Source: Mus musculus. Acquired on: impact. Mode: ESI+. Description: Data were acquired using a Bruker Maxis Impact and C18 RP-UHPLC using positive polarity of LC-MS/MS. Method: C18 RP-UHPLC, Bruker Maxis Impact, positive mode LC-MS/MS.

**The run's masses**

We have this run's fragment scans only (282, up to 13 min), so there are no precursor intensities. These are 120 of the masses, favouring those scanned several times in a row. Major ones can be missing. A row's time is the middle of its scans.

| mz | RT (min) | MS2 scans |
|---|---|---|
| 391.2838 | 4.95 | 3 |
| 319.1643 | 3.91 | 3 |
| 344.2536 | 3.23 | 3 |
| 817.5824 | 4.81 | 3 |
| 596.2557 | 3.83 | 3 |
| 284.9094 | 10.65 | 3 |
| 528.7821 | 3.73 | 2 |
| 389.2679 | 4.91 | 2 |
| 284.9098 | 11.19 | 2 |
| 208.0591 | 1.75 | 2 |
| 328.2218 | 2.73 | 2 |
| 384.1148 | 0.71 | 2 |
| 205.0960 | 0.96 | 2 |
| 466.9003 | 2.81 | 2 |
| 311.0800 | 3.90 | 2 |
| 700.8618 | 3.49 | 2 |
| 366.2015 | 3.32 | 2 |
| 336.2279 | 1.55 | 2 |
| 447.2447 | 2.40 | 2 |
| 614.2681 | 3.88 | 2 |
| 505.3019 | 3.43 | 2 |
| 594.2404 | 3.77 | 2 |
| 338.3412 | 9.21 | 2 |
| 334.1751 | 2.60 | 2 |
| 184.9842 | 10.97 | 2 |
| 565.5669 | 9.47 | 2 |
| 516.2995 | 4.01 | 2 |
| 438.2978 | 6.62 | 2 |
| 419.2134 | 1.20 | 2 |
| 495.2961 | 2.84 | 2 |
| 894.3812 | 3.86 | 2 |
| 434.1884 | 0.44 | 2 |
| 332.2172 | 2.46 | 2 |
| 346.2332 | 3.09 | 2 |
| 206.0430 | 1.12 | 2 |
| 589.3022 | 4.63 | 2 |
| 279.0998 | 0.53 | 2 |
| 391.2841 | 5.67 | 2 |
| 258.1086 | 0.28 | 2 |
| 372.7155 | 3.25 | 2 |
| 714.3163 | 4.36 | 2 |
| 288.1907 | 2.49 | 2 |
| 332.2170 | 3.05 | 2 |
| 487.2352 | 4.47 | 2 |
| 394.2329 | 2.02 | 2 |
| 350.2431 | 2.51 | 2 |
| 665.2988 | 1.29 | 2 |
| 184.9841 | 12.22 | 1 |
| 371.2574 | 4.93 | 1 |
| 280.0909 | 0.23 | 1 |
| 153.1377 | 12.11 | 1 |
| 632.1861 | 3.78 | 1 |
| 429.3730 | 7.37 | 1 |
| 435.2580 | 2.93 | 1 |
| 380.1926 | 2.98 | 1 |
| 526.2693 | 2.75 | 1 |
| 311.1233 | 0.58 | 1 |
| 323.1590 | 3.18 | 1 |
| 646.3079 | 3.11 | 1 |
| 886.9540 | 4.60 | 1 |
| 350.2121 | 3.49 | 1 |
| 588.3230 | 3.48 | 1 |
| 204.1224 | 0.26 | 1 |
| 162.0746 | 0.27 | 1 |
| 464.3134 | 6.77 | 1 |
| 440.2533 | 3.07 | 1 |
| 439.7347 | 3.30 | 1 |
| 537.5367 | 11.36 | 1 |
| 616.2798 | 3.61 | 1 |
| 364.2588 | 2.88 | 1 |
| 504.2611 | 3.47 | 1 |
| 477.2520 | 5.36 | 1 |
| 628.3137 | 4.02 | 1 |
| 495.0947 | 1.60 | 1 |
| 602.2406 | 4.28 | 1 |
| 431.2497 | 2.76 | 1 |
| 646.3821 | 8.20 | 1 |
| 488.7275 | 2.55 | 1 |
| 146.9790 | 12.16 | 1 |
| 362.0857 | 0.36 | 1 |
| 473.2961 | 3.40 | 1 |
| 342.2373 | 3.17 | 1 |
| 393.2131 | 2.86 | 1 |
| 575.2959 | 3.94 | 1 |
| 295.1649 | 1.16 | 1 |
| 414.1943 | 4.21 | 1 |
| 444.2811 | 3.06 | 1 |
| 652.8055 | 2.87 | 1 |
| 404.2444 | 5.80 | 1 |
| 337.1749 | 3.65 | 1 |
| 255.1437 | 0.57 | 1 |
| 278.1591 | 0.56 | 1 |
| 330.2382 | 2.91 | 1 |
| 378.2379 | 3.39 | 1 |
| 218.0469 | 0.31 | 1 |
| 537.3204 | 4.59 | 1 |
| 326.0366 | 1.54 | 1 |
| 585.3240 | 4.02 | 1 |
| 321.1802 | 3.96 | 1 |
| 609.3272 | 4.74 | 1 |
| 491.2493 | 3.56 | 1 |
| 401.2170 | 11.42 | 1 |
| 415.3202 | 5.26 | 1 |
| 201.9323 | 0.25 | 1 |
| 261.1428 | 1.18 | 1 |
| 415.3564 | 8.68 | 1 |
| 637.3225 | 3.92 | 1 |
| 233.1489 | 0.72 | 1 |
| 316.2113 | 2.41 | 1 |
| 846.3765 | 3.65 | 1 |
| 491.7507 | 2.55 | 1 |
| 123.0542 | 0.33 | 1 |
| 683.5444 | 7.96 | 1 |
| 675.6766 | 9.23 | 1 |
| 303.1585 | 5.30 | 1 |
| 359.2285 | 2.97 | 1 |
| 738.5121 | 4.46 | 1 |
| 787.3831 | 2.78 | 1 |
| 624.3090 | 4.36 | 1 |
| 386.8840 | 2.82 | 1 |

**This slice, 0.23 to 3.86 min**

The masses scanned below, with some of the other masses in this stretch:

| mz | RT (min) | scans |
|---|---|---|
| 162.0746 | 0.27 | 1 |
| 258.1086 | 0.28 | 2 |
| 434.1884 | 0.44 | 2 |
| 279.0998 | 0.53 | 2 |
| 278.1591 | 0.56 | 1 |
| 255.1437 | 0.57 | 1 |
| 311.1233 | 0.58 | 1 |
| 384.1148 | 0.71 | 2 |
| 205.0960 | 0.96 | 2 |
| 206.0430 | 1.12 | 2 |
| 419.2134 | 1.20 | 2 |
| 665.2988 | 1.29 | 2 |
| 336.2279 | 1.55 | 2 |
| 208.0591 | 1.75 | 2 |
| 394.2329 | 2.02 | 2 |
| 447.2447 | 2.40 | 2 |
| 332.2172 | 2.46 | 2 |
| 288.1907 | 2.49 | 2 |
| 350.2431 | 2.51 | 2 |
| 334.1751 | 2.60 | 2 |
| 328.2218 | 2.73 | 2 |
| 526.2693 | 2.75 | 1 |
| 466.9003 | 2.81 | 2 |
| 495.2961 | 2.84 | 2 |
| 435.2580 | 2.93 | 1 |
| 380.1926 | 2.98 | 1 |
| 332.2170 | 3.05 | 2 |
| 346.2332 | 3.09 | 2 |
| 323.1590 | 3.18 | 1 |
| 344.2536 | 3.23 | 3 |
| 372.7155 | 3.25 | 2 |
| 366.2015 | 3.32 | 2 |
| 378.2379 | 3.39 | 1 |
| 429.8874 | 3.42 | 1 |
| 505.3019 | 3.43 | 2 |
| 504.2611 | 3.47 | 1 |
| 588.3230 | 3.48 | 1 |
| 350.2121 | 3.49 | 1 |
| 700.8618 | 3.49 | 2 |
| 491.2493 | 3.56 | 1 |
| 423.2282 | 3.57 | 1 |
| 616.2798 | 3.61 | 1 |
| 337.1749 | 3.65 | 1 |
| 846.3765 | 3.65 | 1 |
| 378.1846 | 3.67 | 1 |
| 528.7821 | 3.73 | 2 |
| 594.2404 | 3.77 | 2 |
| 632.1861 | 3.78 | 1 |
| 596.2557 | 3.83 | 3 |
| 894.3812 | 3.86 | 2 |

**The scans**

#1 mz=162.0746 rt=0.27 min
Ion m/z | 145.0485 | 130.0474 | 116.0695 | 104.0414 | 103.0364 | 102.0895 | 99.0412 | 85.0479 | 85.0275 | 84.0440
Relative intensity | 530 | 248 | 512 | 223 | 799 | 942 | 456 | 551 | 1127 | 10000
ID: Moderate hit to Glutamic acid gamma methyl ester, COC(=O)CCC(N)C(=O)O; C6H11NO4 as [M+H]+. The formula is firmer than the structure.
Annotated peaks:
m/z 84.0440 C4H6NO+
m/z 85.0275 C4H5O2+
m/z 116.0695 C5H10NO2+
m/z 145.0485 C6H9O4+

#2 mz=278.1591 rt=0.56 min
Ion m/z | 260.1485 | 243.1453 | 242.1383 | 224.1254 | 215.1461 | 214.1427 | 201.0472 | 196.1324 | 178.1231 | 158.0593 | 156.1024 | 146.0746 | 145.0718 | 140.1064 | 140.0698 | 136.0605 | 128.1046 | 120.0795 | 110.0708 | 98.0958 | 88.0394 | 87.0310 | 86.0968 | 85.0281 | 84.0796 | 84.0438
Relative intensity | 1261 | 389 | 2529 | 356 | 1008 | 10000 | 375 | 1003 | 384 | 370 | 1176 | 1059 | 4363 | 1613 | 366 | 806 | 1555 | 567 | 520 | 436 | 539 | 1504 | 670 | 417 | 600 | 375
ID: Likely formula C12H23NO6 ([M+H]+, ion C12H24NO6+).
Annotated peaks:
m/z 84.0796 C5H10N+
m/z 85.0281 C4H5O2+
m/z 86.0968 C5H12N+
m/z 88.0394 C3H6NO2+
m/z 98.0958 C6H12N+
m/z 120.0795 C8H10N+
m/z 140.1064 C8H14NO+
m/z 196.1324 C11H18NO2+
m/z 214.1427 C11H20NO3+
m/z 242.1383 C12H20NO4+
m/z 260.1485 C12H22NO5+

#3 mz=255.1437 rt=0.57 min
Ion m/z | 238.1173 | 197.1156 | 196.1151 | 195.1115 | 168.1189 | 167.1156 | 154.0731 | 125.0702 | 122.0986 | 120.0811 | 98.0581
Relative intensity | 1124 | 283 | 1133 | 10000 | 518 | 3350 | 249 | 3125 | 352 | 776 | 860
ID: Ion formula C11H19N4O3+; adduct and structure open.
Annotated peaks:
m/z 125.0702 C6H9N2O+
m/z 167.1156 C9H15N2O+
m/z 195.1115 C10H15N2O2+
m/z 238.1173 C11H16N3O3+
Structure candidates for C11H18N4O3 [M+H]+, most likely first:
NC(O)=NCCCC1NC(=O)C2CCCN2C1=O (in silico) (0.12)
not listed (0.88)

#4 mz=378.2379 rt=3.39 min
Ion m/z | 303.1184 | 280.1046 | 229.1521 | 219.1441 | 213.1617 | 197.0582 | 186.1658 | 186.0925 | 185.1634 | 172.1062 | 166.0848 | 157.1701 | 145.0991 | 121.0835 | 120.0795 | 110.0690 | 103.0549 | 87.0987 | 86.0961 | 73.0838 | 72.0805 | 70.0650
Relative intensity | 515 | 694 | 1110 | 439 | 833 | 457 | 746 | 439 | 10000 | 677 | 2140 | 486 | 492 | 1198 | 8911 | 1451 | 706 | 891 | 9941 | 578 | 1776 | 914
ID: Likely formula C20H31N3O4 ([M+H]+, ion C20H32N3O4+).
Annotated peaks:
m/z 70.0650 C4H8N+
m/z 72.0805 C4H10N+
m/z 86.0961 C5H12N+
m/z 120.0795 C8H10N+
m/z 145.0991 C11H13+
m/z 166.0848 C9H12NO2+
m/z 172.1062 C7H14N3O2+
m/z 185.1634 C10H21N2O+
m/z 197.0582 C13H9O2+
m/z 213.1617 C16H21+
m/z 229.1521 C11H21N2O3+
Structure candidates for C20H31N3O4 [M+H]+, most likely first:
Val-Leu-Phe, CC(C)CC(NC(=O)C(N)C(C)C)C(=O)NC(Cc1ccccc1)C(=O)O (0.19)
Val-Ile-Phe, CCC(C)C(NC(=O)C(N)C(C)C)C(=O)NC(Cc1ccccc1)C(=O)O (0.08)
not listed (0.73)

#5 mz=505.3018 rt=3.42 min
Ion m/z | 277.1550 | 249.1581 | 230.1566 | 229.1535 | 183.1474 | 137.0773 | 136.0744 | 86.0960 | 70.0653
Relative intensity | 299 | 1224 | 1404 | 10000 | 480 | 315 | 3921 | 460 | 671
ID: [M+H]+ of C26H40N4O6; a weak lead is CCC(C)C(NC(=O)C1CCCN1C(=O)C(NC(=O)C(N)Cc1ccc(O)cc1)C(C)CC)C(=O)O or something close to it.
Annotated peaks:
m/z 70.0653 C4H8N+
m/z 86.0960 C5H12N+
m/z 136.0744 C8H10NO+
m/z 183.1474 C10H19N2O+
m/z 229.1535 C11H21N2O3+
m/z 249.1581 C14H21N2O2+

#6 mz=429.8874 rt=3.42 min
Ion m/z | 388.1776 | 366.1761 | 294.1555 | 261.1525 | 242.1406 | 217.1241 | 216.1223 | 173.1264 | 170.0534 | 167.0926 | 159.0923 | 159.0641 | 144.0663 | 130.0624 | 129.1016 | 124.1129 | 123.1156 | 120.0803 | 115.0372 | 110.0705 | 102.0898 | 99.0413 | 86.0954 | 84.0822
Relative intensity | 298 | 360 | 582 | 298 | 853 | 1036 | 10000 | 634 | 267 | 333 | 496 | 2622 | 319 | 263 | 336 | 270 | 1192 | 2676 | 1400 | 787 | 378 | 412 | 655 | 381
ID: Small ions: 123.1156 C9H15+, 120.0803 C8H10N+, 86.0954 C5H12N+.

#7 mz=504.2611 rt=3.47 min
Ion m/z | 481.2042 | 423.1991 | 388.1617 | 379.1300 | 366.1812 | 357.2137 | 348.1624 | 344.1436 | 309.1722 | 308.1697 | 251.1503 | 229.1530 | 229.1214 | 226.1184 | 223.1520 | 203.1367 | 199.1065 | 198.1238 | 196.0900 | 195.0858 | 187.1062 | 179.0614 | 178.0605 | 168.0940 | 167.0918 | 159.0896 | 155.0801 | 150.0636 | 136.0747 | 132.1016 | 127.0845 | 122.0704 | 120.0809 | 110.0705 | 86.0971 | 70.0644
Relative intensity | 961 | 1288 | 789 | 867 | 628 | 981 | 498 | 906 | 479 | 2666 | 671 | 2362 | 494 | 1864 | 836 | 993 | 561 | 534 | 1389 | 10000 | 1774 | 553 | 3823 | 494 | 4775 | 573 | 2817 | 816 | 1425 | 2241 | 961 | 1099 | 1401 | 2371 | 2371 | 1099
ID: Small ions: 132.1016 C6H14NO2+, 120.0809 C8H10N+, 70.0644 C4H8N+.

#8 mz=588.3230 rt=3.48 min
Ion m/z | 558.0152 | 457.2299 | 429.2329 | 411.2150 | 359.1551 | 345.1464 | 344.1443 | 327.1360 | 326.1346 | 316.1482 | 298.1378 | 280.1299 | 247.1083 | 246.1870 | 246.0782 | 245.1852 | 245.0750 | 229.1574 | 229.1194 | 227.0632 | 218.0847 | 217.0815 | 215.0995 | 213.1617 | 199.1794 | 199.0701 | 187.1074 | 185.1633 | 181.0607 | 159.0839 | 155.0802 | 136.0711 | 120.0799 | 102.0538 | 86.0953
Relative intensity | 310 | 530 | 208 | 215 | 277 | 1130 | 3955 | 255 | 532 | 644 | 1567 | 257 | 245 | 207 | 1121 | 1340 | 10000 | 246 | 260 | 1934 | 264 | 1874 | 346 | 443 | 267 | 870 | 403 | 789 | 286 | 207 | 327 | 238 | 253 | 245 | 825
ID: Tentative composition C26H46N5O10+.
Annotated peaks:
m/z 86.0953 C5H12N+
m/z 185.1633 C10H21N2O+
m/z 187.1074 C8H15N2O3+
m/z 199.0701 C8H11N2O4+
m/z 213.1617 C16H21+
m/z 217.0815 C8H13N2O5+
m/z 245.0750 C9H13N2O6+
m/z 245.1852 C12H25N2O3+
m/z 298.1378 C13H20N3O5+
m/z 316.1482 C13H22N3O6+
m/z 457.2299 C25H33N2O6+

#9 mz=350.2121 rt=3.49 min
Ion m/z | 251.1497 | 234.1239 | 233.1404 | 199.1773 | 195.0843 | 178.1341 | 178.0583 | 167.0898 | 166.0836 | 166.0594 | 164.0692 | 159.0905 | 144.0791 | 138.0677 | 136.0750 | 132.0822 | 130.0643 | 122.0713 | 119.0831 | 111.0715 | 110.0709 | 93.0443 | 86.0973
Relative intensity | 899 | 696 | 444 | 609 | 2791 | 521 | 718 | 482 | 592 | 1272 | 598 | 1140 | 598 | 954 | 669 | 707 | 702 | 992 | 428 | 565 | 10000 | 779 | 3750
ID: Small ions: 144.0791 C10H10N+, 136.0750 C8H10NO+, 130.0643 C9H8N+.

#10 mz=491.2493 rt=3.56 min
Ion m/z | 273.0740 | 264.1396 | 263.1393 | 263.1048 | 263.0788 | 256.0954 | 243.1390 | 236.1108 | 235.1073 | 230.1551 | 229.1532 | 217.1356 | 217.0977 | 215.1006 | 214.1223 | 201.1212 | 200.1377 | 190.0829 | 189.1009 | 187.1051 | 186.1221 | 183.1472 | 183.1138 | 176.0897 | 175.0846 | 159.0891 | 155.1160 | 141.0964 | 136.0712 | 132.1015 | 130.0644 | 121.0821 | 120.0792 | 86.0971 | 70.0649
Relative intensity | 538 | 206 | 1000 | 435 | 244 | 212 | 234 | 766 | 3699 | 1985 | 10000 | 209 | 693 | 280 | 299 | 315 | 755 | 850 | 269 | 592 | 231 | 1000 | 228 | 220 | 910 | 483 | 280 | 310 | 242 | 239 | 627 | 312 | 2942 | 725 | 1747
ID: Likely formula C24H34N4O7 ([M+H]+, ion C24H35N4O7+).
Annotated peaks:
m/z 70.0649 C4H8N+
m/z 120.0792 C8H10N+
m/z 130.0644 C9H8N+
m/z 175.0846 C10H11N2O+
m/z 183.1472 C10H19N2O+
m/z 187.1051 C8H15N2O3+
m/z 200.1377 C9H18N3O2+
m/z 229.1532 C11H21N2O3+
m/z 235.1073 C12H15N2O3+
m/z 263.1048 C18H15O2+
m/z 273.0740 C15H13O5+
Structure candidates for C24H34N4O7 [M+H]+, most likely first:
CCC(C)C(NC(=O)C1CCCN1C(=O)C(Cc1ccccc1)NC(=O)C(N)CC(=O)O)C(=O)O (in silico) (0.15)
CC(C)CC(NC(=O)C1CCCN1C(=O)C(Cc1ccccc1)NC(=O)C(N)CC(=O)O)C(=O)O (in silico) (0.06)
not listed (0.79)

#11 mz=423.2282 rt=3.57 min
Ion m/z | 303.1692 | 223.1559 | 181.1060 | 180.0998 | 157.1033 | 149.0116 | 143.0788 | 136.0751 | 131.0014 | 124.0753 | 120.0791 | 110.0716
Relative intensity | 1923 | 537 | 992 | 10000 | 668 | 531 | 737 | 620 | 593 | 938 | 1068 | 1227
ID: Small ions: 136.0751 C8H10NO+, 124.0753 C7H10NO+, 120.0791 C8H10N+.

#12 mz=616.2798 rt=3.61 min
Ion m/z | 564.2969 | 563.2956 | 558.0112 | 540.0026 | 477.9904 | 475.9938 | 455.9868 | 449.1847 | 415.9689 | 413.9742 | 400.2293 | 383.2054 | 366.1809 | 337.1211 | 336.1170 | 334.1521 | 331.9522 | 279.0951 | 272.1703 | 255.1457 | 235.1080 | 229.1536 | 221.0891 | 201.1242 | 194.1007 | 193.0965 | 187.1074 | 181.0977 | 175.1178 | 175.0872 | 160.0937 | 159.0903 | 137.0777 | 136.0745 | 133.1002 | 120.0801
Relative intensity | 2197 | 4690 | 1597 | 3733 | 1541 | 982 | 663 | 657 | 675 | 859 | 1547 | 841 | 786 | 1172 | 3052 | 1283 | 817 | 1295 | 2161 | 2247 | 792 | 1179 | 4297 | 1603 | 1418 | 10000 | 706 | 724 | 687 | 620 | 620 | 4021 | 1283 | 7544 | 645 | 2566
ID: Small ions: 159.0903 C10H11N2+, 133.1002 C10H13+, 120.0801 C8H10N+.

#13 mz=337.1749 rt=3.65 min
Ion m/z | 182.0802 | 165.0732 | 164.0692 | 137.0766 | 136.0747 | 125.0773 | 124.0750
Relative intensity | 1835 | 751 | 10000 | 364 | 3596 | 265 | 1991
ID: Tentative composition C17H25N2O5+.
Annotated peaks:
m/z 124.0750 C7H10NO+
m/z 136.0747 C8H10NO+
m/z 164.0692 C9H10NO2+
m/z 182.0802 C9H12NO3+

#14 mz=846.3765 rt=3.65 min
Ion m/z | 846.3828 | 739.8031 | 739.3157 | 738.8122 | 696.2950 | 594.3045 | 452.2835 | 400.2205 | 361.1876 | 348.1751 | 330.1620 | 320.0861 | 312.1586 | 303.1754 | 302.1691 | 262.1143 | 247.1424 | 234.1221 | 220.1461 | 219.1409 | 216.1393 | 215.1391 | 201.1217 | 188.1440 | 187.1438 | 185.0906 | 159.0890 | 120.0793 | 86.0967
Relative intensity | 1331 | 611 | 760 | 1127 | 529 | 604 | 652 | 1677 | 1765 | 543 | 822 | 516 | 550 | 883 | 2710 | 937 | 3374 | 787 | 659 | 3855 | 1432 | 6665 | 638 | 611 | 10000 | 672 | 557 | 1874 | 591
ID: Small ions: 120.0793 C8H10N+, 86.0967 C5H12N+.

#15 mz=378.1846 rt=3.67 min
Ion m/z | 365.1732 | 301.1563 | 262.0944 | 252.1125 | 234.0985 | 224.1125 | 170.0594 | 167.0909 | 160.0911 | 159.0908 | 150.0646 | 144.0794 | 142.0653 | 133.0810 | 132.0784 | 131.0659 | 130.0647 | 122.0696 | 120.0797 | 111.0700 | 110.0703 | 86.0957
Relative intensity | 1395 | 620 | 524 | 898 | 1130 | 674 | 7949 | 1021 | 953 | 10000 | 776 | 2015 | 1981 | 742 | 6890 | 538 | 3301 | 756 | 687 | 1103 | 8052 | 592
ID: Small ions: 144.0794 C10H10N+, 130.0647 C9H8N+, 122.0696 C6H8N3+, 120.0797 C8H10N+, 86.0957 C5H12N+.

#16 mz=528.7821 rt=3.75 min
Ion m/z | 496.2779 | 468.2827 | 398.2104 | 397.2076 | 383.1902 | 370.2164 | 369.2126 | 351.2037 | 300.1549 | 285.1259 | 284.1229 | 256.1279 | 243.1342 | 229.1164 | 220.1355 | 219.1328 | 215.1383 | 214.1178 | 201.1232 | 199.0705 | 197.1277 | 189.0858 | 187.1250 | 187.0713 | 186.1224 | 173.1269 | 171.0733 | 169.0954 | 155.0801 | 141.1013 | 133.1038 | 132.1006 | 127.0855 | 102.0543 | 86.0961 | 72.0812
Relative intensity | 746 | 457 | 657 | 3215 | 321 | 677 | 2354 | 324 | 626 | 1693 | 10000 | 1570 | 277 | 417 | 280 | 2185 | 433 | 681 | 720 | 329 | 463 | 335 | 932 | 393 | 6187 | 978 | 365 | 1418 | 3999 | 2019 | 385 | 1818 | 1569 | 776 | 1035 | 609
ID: Small ions: 102.0543 C4H8NO2+, 86.0961 C5H12N+, 72.0812 C4H10N+.

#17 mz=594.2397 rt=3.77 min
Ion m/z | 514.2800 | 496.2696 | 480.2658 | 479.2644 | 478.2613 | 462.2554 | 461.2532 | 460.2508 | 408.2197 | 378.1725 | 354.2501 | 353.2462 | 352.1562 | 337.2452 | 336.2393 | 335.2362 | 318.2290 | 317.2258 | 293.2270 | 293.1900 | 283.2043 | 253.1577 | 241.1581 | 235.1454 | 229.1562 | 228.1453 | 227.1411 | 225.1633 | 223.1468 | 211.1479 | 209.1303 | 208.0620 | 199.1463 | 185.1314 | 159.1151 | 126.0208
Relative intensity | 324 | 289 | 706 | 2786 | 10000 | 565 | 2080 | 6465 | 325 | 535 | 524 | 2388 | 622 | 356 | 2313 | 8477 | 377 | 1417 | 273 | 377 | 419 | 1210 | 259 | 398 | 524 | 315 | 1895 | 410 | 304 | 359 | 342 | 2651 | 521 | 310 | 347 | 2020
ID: Likely formula C26H43NO10S2 ([M+H]+, ion C26H44NO10S2+).
Annotated peaks:
m/z 126.0208 C2H8NO3S+
m/z 199.1463 C15H19+
m/z 208.0620 C7H14NO4S+
m/z 225.1633 C17H21+
m/z 227.1411 C16H19O+
m/z 229.1562 C16H21O+
m/z 253.1577 C18H21O+
m/z 283.2043 C20H27O+
Structure candidates for C26H43NO10S2 [M+H]+, most likely first:
CC(CCC(=O)NCCS(=O)(=O)O)C1CCC2C3C(=O)CC4CC(OS(=O)(=O)O)CCC4(C)C3CC(O)C12C (in silico) (0.04)
CC(CCC(=O)NCCS(=O)(=O)O)C1CCC2C3C(OS(=O)(=O)O)CC4CC(=O)CCC4(C)C3CC(O)C12C (in silico) (0.03)
CC(CCC(=O)NCCS(=O)(=O)O)C1CCC2C3C(O)CC4CC(=O)CCC4(C)C3CC(OS(=O)(=O)O)C12C (in silico) (0.03)
not listed (0.90)

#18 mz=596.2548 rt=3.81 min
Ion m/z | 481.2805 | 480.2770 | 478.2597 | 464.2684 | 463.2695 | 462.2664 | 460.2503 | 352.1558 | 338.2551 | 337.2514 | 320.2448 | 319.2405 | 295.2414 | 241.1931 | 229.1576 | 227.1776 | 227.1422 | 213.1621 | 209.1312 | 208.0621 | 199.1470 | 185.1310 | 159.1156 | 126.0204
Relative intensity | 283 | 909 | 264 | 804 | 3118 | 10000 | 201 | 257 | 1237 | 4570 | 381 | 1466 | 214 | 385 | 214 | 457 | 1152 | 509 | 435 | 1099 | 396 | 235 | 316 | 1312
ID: [M+H]+ of C26H45NO10S2; a weak lead is 3-Sulfocholyltaurine, CC(CCC(=O)NCCS(=O)(=O)O)C1CCC2C3C(O)CC4CC(OS(=O)(=O)O)CCC4(C)C3CC(O)C12C or something close to it.
Annotated peaks:
m/z 126.0204 C2H8NO3S+
m/z 208.0621 C7H14NO4S+
m/z 209.1312 C16H17+
m/z 213.1621 C16H21+
m/z 227.1422 C16H19O+
m/z 227.1776 C17H23+
m/z 319.2405 C24H31+
Structure candidates for C26H45NO10S2 [M+H]+, most likely first:
3-Sulfocholyltaurine, CC(CCC(=O)NCCS(=O)(=O)O)C1CCC2C3C(O)CC4CC(OS(=O)(=O)O)CCC4(C)C3CC(O)C12C (0.40)
CC(CCC(=O)NCCS(=O)(=O)O)C1CCC2C3C(OS(=O)(=O)O)CC4CC(O)CCC4(C)C3CC(O)C12C (0.13)
CC(CCC(=O)NCCS(=O)(=O)O)C1CCC2C3C(OS(=O)(=O)O)C(O)C4CC(O)CCC4(C)C3CCC12C (0.06)
not listed (0.41)

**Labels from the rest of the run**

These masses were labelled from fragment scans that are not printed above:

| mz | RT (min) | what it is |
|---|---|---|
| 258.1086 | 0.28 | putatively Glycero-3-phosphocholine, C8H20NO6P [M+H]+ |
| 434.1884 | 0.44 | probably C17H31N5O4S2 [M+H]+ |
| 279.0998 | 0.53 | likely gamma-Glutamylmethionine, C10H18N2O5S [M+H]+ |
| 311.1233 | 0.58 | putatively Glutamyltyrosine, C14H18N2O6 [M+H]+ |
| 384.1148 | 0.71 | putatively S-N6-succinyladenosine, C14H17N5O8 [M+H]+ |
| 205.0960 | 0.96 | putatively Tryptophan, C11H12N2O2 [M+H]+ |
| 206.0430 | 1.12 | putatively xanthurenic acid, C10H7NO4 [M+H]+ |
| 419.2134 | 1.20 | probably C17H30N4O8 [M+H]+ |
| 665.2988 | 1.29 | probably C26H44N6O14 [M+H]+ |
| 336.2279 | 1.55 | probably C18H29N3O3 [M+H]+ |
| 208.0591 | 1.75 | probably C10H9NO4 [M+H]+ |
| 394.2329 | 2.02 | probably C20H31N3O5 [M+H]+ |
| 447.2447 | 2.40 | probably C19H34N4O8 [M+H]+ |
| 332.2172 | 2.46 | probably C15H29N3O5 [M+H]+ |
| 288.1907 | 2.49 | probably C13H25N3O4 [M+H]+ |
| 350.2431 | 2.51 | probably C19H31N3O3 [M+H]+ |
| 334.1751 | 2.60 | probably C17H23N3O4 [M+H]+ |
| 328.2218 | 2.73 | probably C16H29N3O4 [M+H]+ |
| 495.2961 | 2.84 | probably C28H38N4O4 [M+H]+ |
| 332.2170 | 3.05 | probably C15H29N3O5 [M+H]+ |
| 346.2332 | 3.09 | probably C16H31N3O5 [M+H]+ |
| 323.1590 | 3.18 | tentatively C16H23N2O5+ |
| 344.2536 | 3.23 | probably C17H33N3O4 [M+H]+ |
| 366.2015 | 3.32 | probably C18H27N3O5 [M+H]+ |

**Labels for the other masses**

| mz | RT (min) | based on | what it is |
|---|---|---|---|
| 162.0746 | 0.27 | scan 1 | tentatively Glutamic acid gamma methyl ester or an isomer, C6H11NO4 [M+H]+ |
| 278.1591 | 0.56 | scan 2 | probably C12H23NO6 [M+H]+ |
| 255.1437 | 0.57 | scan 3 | C11H19N4O3+ |
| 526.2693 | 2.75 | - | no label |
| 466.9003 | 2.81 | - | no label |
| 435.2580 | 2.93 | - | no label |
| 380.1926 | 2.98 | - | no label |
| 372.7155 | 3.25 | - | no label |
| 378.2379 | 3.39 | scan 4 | probably C20H31N3O4 [M+H]+ |
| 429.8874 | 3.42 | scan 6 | no label |
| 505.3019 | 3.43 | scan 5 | tentatively CCC(C)C(NC(=O)C1CCCN1C(=O)C(NC(=O)C(N)Cc1ccc(O)cc1)C(C)CC)C(=O)O or an isomer, C26H40N4O6 [M+H]+ |
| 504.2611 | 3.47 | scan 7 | no label |
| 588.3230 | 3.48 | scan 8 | tentatively C26H46N5O10+ |
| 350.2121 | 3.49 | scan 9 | no label |
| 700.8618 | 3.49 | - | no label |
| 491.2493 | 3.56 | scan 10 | probably C24H34N4O7 [M+H]+ |
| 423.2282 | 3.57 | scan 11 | no label |
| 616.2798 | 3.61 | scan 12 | no label |
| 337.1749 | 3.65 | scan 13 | tentatively C17H25N2O5+ |
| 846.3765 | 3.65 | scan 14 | no label |
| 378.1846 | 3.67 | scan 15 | no label |
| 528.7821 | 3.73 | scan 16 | no label |
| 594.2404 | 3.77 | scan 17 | probably C26H43NO10S2 [M+H]+ |
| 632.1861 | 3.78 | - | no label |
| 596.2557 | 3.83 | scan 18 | tentatively 3-Sulfocholyltaurine or an isomer, C26H45NO10S2 [M+H]+ |
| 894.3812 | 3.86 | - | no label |